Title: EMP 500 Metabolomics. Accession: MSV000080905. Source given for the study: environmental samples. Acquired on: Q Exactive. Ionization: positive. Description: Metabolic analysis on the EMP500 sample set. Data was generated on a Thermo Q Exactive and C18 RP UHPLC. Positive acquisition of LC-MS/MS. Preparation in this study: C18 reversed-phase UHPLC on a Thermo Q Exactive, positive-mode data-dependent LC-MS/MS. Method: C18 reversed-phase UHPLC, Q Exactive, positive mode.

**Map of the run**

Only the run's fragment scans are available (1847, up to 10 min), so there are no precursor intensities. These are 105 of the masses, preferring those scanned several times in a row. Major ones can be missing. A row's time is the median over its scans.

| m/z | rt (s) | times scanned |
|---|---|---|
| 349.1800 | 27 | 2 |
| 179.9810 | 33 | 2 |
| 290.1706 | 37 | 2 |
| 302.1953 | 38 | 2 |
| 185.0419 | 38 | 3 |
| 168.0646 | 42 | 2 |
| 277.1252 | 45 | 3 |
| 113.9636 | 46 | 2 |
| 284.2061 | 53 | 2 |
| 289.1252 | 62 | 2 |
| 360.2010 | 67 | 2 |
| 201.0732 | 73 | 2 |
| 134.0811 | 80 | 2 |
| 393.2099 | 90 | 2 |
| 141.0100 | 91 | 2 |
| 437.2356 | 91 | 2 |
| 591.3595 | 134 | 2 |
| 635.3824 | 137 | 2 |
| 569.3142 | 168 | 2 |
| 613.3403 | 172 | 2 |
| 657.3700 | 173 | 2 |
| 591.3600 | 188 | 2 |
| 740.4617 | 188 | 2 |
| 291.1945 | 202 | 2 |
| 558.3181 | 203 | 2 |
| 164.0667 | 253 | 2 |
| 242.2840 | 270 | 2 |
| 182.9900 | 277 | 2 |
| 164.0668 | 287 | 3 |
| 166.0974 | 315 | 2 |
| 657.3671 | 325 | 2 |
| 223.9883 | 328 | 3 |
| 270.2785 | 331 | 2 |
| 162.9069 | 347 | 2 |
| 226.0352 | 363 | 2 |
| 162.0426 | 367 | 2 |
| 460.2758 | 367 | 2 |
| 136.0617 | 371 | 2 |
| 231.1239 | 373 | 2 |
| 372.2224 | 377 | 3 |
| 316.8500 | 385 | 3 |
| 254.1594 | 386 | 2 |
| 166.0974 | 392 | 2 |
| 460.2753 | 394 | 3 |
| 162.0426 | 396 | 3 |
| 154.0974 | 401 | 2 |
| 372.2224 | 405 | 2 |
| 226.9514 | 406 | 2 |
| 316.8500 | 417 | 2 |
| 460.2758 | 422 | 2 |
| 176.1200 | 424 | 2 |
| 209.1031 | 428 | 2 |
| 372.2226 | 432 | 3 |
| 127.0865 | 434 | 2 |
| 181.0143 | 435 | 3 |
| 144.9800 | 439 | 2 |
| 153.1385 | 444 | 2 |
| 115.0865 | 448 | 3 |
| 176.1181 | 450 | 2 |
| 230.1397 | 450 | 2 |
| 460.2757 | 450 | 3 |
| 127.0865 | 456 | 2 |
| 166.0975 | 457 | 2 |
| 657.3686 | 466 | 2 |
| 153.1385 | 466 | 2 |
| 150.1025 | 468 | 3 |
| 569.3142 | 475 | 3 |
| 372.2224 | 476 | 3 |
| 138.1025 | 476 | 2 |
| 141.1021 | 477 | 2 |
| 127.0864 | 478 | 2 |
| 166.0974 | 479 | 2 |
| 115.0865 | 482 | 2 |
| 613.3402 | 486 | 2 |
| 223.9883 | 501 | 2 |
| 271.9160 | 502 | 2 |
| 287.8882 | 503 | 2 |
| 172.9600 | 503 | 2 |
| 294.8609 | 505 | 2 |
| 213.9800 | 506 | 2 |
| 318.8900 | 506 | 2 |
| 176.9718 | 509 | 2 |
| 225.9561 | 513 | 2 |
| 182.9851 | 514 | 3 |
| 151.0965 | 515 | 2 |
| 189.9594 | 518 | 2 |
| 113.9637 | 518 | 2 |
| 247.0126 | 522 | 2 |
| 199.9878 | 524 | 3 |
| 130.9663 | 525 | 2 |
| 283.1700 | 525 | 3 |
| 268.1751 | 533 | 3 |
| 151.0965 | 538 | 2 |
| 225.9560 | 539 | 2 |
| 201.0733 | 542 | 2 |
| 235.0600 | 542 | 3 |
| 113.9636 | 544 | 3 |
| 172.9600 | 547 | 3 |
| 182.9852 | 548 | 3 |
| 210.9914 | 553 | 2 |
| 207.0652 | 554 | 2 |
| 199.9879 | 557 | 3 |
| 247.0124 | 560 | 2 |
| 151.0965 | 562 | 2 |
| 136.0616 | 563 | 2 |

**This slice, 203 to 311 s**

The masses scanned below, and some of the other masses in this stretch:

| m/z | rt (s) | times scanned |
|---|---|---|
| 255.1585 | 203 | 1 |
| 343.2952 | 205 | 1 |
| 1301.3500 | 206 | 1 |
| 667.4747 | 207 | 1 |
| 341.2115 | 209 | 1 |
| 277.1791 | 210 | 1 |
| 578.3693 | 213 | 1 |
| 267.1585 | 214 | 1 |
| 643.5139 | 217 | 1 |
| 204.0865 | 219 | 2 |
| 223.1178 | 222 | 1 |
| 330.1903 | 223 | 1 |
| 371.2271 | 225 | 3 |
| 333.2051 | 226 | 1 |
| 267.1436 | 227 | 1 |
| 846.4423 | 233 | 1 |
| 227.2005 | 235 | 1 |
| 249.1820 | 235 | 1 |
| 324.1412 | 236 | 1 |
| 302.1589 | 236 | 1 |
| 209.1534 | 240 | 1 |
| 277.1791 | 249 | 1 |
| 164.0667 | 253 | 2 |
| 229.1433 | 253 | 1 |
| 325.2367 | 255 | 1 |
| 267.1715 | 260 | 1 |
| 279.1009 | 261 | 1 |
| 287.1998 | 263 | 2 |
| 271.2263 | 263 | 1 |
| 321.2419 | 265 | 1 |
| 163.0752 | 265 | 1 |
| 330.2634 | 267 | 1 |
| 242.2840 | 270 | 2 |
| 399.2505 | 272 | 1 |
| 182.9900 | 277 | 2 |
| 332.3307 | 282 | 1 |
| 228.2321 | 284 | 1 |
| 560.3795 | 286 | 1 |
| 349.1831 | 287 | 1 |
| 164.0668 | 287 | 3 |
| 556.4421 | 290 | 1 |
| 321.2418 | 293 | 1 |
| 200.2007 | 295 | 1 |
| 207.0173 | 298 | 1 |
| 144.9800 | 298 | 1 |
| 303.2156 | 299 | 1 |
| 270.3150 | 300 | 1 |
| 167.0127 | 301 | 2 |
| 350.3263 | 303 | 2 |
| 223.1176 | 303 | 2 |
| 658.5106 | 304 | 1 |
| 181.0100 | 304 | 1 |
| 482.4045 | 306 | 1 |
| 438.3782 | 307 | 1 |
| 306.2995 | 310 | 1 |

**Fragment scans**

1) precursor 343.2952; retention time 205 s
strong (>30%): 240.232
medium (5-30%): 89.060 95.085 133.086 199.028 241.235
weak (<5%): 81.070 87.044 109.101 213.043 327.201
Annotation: Level 3: C19H39N2O3 | [M]+ | Lauramidopropyl betaine or isomer | CCCCCCCCCCCC(=O)NCCC[N+](C)(C)CC(=O)O The spectrum does not place double bonds or branches. Belongs to Organic acids and derivatives / Carboxylic acids and derivatives.
Peak assignments: 95.085 = C7H11+; 109.101 = C8H13+; 240.232 = C15H30NO+

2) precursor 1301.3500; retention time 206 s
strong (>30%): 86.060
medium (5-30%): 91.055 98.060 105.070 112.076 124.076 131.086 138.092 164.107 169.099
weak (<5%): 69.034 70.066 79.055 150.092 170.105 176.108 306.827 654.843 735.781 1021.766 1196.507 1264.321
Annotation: By mass alone: 138.092 C8H12NO+, 131.086 C10H11+, 124.076 C7H10NO+, 112.076 C6H10NO+, 105.070 C8H9+, 98.060 C5H8NO+, 91.055 C7H7+, 86.060 C4H8NO+.

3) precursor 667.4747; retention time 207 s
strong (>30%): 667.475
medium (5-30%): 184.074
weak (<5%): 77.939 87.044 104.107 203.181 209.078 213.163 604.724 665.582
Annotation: By mass alone: 104.107 C5H14NO+, 87.044 C4H7O2+. Often a marker: 104.107 (choline); isomers are possible.

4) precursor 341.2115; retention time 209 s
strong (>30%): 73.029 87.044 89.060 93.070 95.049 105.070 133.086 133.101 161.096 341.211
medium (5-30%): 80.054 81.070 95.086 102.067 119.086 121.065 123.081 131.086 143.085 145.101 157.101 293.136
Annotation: Ion formula C22H29O3+; adduct and structure open.
Peak assignments: 73.029 = C3H5O2+; 81.070 = C6H9+; 87.044 = C4H7O2+; 93.070 = C7H9+; 95.049 = C6H7O+; 95.086 = C7H11+; 105.070 = C8H9+; 119.086 = C9H11+; 121.065 = C8H9O+; 123.081 = C8H11O+; 131.086 = C10H11+; 143.085 = C11H11+; 145.101 = C11H13+; 157.101 = C12H13+; 161.096 = C11H13O+; 341.211 = precursor

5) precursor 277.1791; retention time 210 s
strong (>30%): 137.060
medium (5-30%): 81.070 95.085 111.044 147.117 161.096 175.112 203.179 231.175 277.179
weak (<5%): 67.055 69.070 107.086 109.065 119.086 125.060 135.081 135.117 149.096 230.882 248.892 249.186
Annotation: Ion formula C17H25O3+; adduct and structure open.
Peak assignments: 81.070 = C6H9+; 95.085 = C7H11+; 109.065 = C7H9O+; 111.044 = C6H7O2+; 137.060 = C8H9O2+; 147.117 = C11H15+; 149.096 = C10H13O+; 161.096 = C11H13O+; 175.112 = C12H15O+; 203.179 = C15H23+ (C2H2O3 lost); 231.175 = C16H23O+ (CH2O2 lost); 277.179 = precursor

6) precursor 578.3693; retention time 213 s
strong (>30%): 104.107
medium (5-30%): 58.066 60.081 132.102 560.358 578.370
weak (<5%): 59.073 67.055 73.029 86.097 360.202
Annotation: Tentative composition C32H52NO8+.
Peak assignments: 58.066 = C3H8N+; 60.081 = C3H10N+; 73.029 = C3H5O2+; 86.097 = C5H12N+; 104.107 = C5H14NO+; 132.102 = C6H14NO2+; 360.202 = C17H30NO7+; 560.358 = C32H50NO7+ (H2O lost); 578.370 = precursor

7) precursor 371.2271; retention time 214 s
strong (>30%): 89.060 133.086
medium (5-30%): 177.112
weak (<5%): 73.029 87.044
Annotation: Ion formula C16H35O9+; adduct and structure open. Likely class: Organooxygen compounds.
Peak assignments: 87.044 = C4H7O2+; 89.060 = C4H9O2+; 177.112 = C8H17O4+

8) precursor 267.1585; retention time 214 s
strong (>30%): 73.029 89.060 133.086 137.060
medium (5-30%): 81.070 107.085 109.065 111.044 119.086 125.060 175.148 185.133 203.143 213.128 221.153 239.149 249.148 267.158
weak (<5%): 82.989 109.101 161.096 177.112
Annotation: Ion formula C15H23O4+; adduct and structure open. Another ion of the same compound would help confirm this.
Peak assignments: 73.029 = C3H5O2+; 81.070 = C6H9+; 107.085 = C8H11+; 109.065 = C7H9O+; 109.101 = C8H13+; 111.044 = C6H7O2+; 119.086 = C9H11+; 125.060 = C7H9O2+; 137.060 = C8H9O2+; 161.096 = C11H13O+; 175.148 = C13H19+ (C2H4O4 lost); 185.133 = C14H17+; 203.143 = C14H19O+ (CH2O2 + H2O lost); 213.128 = C15H17O+ (3 H2O lost); 221.153 = C14H21O2+ (CH2O2 lost); 249.148 = C15H21O3+ (H2O lost); 267.158 = precursor

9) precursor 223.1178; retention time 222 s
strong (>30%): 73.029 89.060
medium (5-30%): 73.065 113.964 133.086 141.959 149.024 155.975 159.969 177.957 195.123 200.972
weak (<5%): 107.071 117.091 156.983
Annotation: C9H19O6+; most likely C9H18O6 as [M+H]+. No structure assigned. Likely class: Carboxylic acids and derivatives.
Candidates for C9H18O6 [M+H]+, with the chance of each: 2-[2-[2-(2-hydroxyethoxy)ethoxy]ethoxy]ethyl formate, O=COCCOCCOCCOCCO (63%); something else (37%)
Peak assignments: 73.029 = C3H5O2+; 73.065 = C4H9O+; 89.060 = C4H9O2+; 107.071 = C4H11O3+; 117.091 = C6H13O2+; 195.123 = C8H19O5+ (CO lost)

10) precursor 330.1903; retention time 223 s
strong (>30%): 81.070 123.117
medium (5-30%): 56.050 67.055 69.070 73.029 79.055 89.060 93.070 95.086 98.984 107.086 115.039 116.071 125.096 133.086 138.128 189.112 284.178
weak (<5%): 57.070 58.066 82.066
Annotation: C16H28NO6+; most likely C16H27NO6 as [M+H]+. No structure assigned. Likely class: Fatty Acyls.
Peak assignments: 56.050 = C3H6N+; 67.055 = C5H7+; 69.070 = C5H9+; 73.029 = C3H5O2+; 79.055 = C6H7+; 81.070 = C6H9+; 89.060 = C4H9O2+; 93.070 = C7H9+; 95.086 = C7H11+; 107.086 = C8H11+; 115.039 = C5H7O3+; 116.071 = C5H10NO2+; 123.117 = C9H15+; 125.096 = C8H13O+; 138.128 = C9H16N+; 189.112 = C9H17O4+

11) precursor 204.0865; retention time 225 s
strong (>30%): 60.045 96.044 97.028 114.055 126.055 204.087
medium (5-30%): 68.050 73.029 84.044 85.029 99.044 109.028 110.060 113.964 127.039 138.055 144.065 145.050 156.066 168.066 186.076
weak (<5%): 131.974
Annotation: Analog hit: Glucosamine | NC1C(O)OC(CO)C(O)C1O | [M+H-H2O]+ | delta +42.0106 | +C2H2O. Ion formula C8H14NO5+. The scaffold is a hypothesis.
Peak assignments: 60.045 = C2H6NO+; 68.050 = C4H6N+; 73.029 = C3H5O2+; 84.044 = C4H6NO+; 85.029 = C4H5O2+; 96.044 = C5H6NO+; 97.028 = C5H5O2+; 99.044 = C5H7O2+; 109.028 = C6H5O2+; 110.060 = C6H8NO+ (C2H6O4 lost); 114.055 = C5H8NO2+ (C3H6O3 lost); 126.055 = C6H8NO2+ (C2H6O3 lost); 127.039 = C6H7O3+ (C2H7NO2 lost); 138.055 = C7H8NO2+; 144.065 = C6H10NO3+ (C2H4O2 lost); 145.050 = C6H9O4+ (C2H5NO lost); 156.066 = C7H10NO3+ (CH4O2 lost); 168.066 = C8H10NO3+ (2 H2O lost); 186.076 = C8H12NO4+ (H2O lost); 204.087 = precursor

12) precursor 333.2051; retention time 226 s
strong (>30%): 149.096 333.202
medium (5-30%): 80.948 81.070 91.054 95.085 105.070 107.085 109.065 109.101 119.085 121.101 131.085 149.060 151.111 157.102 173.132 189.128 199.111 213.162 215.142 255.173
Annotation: Ion formula C20H29O4+; adduct and structure open.
Peak assignments: 81.070 = C6H9+; 91.054 = C7H7+; 95.085 = C7H11+; 105.070 = C8H9+; 107.085 = C8H11+; 109.065 = C7H9O+; 109.101 = C8H13+; 119.085 = C9H11+; 121.101 = C9H13+; 131.085 = C10H11+; 149.060 = C9H9O2+; 149.096 = C10H13O+; 151.111 = C10H15O+; 157.102 = C12H13+; 173.132 = C13H17+; 189.128 = C13H17O+; 199.111 = C14H15O+

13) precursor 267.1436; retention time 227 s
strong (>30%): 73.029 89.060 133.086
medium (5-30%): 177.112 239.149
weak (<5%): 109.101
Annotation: C11H23O7+; most likely C11H22O7 as [M+H]+. No structure assigned. Likely class: Carboxylic acids and derivatives.
Candidates for C11H22O7 [M+H]+, with the chance of each: O=COCCOCCOCCOCCOCCO (in silico) (22%); something else (78%)
Peak assignments: 73.029 = C3H5O2+; 89.060 = C4H9O2+; 109.101 = C8H13+; 177.112 = C8H17O4+ (C3H6O3 lost); 239.149 = C10H23O6+ (CO lost)

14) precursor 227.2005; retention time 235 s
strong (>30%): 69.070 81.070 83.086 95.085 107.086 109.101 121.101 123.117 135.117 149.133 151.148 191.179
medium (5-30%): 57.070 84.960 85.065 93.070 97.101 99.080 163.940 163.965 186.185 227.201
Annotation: C14H27O2+; most likely C14H26O2 as [M+H]+. No structure assigned.
Peak assignments: 57.070 = C4H9+; 69.070 = C5H9+; 81.070 = C6H9+; 83.086 = C6H11+; 85.065 = C5H9O+; 93.070 = C7H9+; 95.085 = C7H11+; 97.101 = C7H13+; 99.080 = C6H11O+; 107.086 = C8H11+; 109.101 = C8H13+; 121.101 = C9H13+; 123.117 = C9H15+; 149.133 = C11H17+; 151.148 = C11H19+ (C3H8O2 lost); 191.179 = C14H23+ (2 H2O lost); 227.201 = precursor

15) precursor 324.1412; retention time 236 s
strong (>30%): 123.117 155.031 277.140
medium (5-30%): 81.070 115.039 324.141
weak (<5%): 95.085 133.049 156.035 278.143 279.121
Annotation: C14H23NNaO6+; most likely C14H23NO6 as [M+Na]+. No structure assigned.
Peak assignments: 81.070 = C6H9+; 115.039 = C5H7O3+; 123.117 = C9H15+; 155.031 = C5H8NaO4+; 279.121 = C13H20NaO5+ (CH3NO lost); 324.141 = precursor

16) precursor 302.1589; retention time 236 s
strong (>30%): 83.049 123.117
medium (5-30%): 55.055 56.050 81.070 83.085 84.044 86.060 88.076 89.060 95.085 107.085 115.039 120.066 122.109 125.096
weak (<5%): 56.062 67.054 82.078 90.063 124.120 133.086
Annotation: Comes out with scan 15, and the two masses fit one molecule, C14H23NO6, as [M+Na]+ there and [M+H]+ here. That would make the ion C14H24NO6+.
Peak assignments: 55.055 = C4H7+; 56.050 = C3H6N+; 67.054 = C5H7+; 81.070 = C6H9+; 83.049 = C5H7O+; 83.085 = C6H11+; 84.044 = C4H6NO+; 86.060 = C4H8NO+; 88.076 = C4H10NO+; 89.060 = C4H9O2+; 95.085 = C7H11+; 107.085 = C8H11+; 115.039 = C5H7O3+; 120.066 = C4H10NO3+; 123.117 = C9H15+; 125.096 = C8H13O+

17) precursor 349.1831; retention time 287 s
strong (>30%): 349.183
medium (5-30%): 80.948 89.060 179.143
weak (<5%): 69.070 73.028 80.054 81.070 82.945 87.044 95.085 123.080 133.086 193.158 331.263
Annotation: Best structure, with high confidence: heptaethylene glycol, OCCOCCOCCOCCOCCOCCOCCO (C14H30O8, [M+Na]+). Likely class: Organooxygen compounds. Another ion of the same compound would help confirm this.
Peak assignments: 73.028 = C3H5O2+; 89.060 = C4H9O2+ from *CCOCCO; 123.080 = C8H11O+; 179.143 = C12H19O+; 349.183 = precursor

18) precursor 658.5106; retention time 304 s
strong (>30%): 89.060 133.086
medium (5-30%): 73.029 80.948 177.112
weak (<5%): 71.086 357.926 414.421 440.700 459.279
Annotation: C33H72NO11+; most likely C33H68O11 as [M+NH4]+. No structure assigned. Likely class: Organooxygen compounds.
Candidates for C33H68O11 [M+NH4]+, with the chance of each: C13-Alcohol-10-ethoxylate, CCCCCCCCCCCCCOCCOCCOCCOCCOCCOCCOCCOCCOCCOCCO (23%); CCCCCCCCCCCC(C)OCCOCCOCCOCCOCCOCCOCCOCCOCCOCCO (20%); CC(C)CCCCCCCCCCOCCOCCOCCOCCOCCOCCOCCOCCOCCOCCO (5%); something else (52%)
Peak assignments: 71.086 = C5H11+; 73.029 = C3H5O2+; 89.060 = C4H9O2+; 177.112 = C8H17O4+; 459.279 = C20H43O11+

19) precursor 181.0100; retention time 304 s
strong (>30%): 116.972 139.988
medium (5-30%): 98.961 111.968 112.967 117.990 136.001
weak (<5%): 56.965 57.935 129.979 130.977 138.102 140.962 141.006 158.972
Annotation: Likely inorganic or metal-containing ion.

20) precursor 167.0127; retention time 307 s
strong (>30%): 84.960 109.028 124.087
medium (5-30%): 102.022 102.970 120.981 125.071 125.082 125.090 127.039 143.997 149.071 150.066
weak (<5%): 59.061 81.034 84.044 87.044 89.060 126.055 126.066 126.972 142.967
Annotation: Likely inorganic or metal-containing ion.

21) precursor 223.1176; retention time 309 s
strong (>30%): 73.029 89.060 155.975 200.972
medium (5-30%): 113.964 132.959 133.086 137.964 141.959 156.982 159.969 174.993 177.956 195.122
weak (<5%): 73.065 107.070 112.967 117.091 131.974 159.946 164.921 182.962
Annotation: [M+H]+ of C9H18O6; best candidate, uncertain: 2-[2-[2-(2-hydroxyethoxy)ethoxy]ethoxy]ethyl formate, O=COCCOCCOCCOCCO. Likely class: Carboxylic acids and derivatives.
Candidates for C9H18O6 [M+H]+, with the chance of each: 2-[2-[2-(2-hydroxyethoxy)ethoxy]ethoxy]ethyl formate, O=COCCOCCOCCOCCO (50%); something else (50%)
Peak assignments: 73.029 = C3H5O2+; 89.060 = C4H9O2+; 107.070 = C4H11O3+; 195.122 = C8H19O5+ (CO lost)

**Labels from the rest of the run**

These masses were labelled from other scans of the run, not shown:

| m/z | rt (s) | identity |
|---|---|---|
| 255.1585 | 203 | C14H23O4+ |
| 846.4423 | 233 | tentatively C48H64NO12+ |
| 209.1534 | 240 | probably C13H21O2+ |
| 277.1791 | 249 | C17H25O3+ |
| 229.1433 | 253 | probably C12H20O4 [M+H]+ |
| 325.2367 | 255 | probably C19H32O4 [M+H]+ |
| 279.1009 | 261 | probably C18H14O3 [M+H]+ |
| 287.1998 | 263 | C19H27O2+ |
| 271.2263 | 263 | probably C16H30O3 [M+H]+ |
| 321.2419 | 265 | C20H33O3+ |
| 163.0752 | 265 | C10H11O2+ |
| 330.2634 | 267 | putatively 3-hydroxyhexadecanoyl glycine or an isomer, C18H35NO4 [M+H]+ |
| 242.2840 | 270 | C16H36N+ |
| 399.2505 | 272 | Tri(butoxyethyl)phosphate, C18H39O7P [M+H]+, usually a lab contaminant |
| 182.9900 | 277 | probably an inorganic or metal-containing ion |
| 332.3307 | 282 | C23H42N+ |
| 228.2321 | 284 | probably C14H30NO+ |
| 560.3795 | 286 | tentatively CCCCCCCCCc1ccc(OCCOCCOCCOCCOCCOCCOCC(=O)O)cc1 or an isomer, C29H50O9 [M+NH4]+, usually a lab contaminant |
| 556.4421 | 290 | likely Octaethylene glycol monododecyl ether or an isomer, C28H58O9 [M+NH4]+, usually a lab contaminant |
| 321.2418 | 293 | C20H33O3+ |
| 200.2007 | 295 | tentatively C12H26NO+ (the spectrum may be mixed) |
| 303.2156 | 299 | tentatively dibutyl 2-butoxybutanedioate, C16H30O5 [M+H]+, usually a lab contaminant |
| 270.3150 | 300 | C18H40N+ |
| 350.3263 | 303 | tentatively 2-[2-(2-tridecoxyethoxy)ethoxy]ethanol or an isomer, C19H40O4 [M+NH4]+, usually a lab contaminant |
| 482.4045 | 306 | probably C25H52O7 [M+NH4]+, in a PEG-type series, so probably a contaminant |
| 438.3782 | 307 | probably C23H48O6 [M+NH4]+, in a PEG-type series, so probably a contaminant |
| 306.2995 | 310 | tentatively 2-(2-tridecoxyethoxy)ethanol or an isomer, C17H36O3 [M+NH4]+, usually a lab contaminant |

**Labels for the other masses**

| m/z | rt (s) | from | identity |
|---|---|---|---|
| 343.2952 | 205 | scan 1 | tentatively Lauramidopropyl betaine or an isomer, C19H39N2O3 [M]+, usually a lab contaminant |
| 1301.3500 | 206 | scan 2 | unknown |
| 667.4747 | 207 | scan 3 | unknown |
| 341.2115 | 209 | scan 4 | C22H29O3+ |
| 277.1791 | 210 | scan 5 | C17H25O3+ |
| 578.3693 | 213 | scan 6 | tentatively C32H52NO8+ |
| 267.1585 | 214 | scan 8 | probably C15H23O4+ |
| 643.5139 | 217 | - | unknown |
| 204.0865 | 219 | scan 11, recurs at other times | C8H14NO5+ (perhaps background, or a peak's tail) |
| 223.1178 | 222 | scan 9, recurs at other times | probably C9H18O6 [M+H]+ (perhaps background, or a peak's tail) |
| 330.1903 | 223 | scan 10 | probably C16H27NO6 [M+H]+ |
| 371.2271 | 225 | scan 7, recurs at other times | C16H35O9+ (perhaps background, or a peak's tail) |
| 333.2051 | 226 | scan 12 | C20H29O4+ |
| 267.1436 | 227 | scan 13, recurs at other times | probably C11H22O7 [M+H]+ (perhaps background, or a peak's tail) |
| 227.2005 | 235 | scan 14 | probably C14H26O2 [M+H]+ |
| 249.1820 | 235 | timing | probably [M+Na]+ of the molecule that gives 227.2005 (C14H26O2) |
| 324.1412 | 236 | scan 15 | probably C14H23NO6 [M+Na]+ |
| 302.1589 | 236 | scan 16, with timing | probably [M+H]+ of the molecule that gives 324.1412 (C14H23NO6) |
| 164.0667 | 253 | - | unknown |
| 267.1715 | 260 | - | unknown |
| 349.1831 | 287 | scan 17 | likely heptaethylene glycol, C14H30O8 [M+Na]+, usually a lab contaminant |
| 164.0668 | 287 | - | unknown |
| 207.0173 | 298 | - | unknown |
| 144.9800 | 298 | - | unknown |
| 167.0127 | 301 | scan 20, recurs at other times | probably an inorganic or metal-containing ion (perhaps background, or a peak's tail) |
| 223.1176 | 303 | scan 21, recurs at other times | tentatively 2-[2-[2-(2-hydroxyethoxy)ethoxy]ethoxy]ethyl formate, C9H18O6 [M+H]+, usually a lab contaminant (perhaps background, or a peak's tail) |
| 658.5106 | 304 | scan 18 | probably C33H68O11 [M+NH4]+ |
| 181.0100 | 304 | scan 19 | probably an inorganic or metal-containing ion |

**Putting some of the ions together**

- At 235 s, 2 masses probably come from one molecule, C14H26O2: 227.2005 [M+H]+ and 249.1820 [M+Na]+.
- At 236 s, 2 masses probably come from one molecule, C14H23NO6: 324.1412 [M+Na]+ and 302.1589 [M+H]+.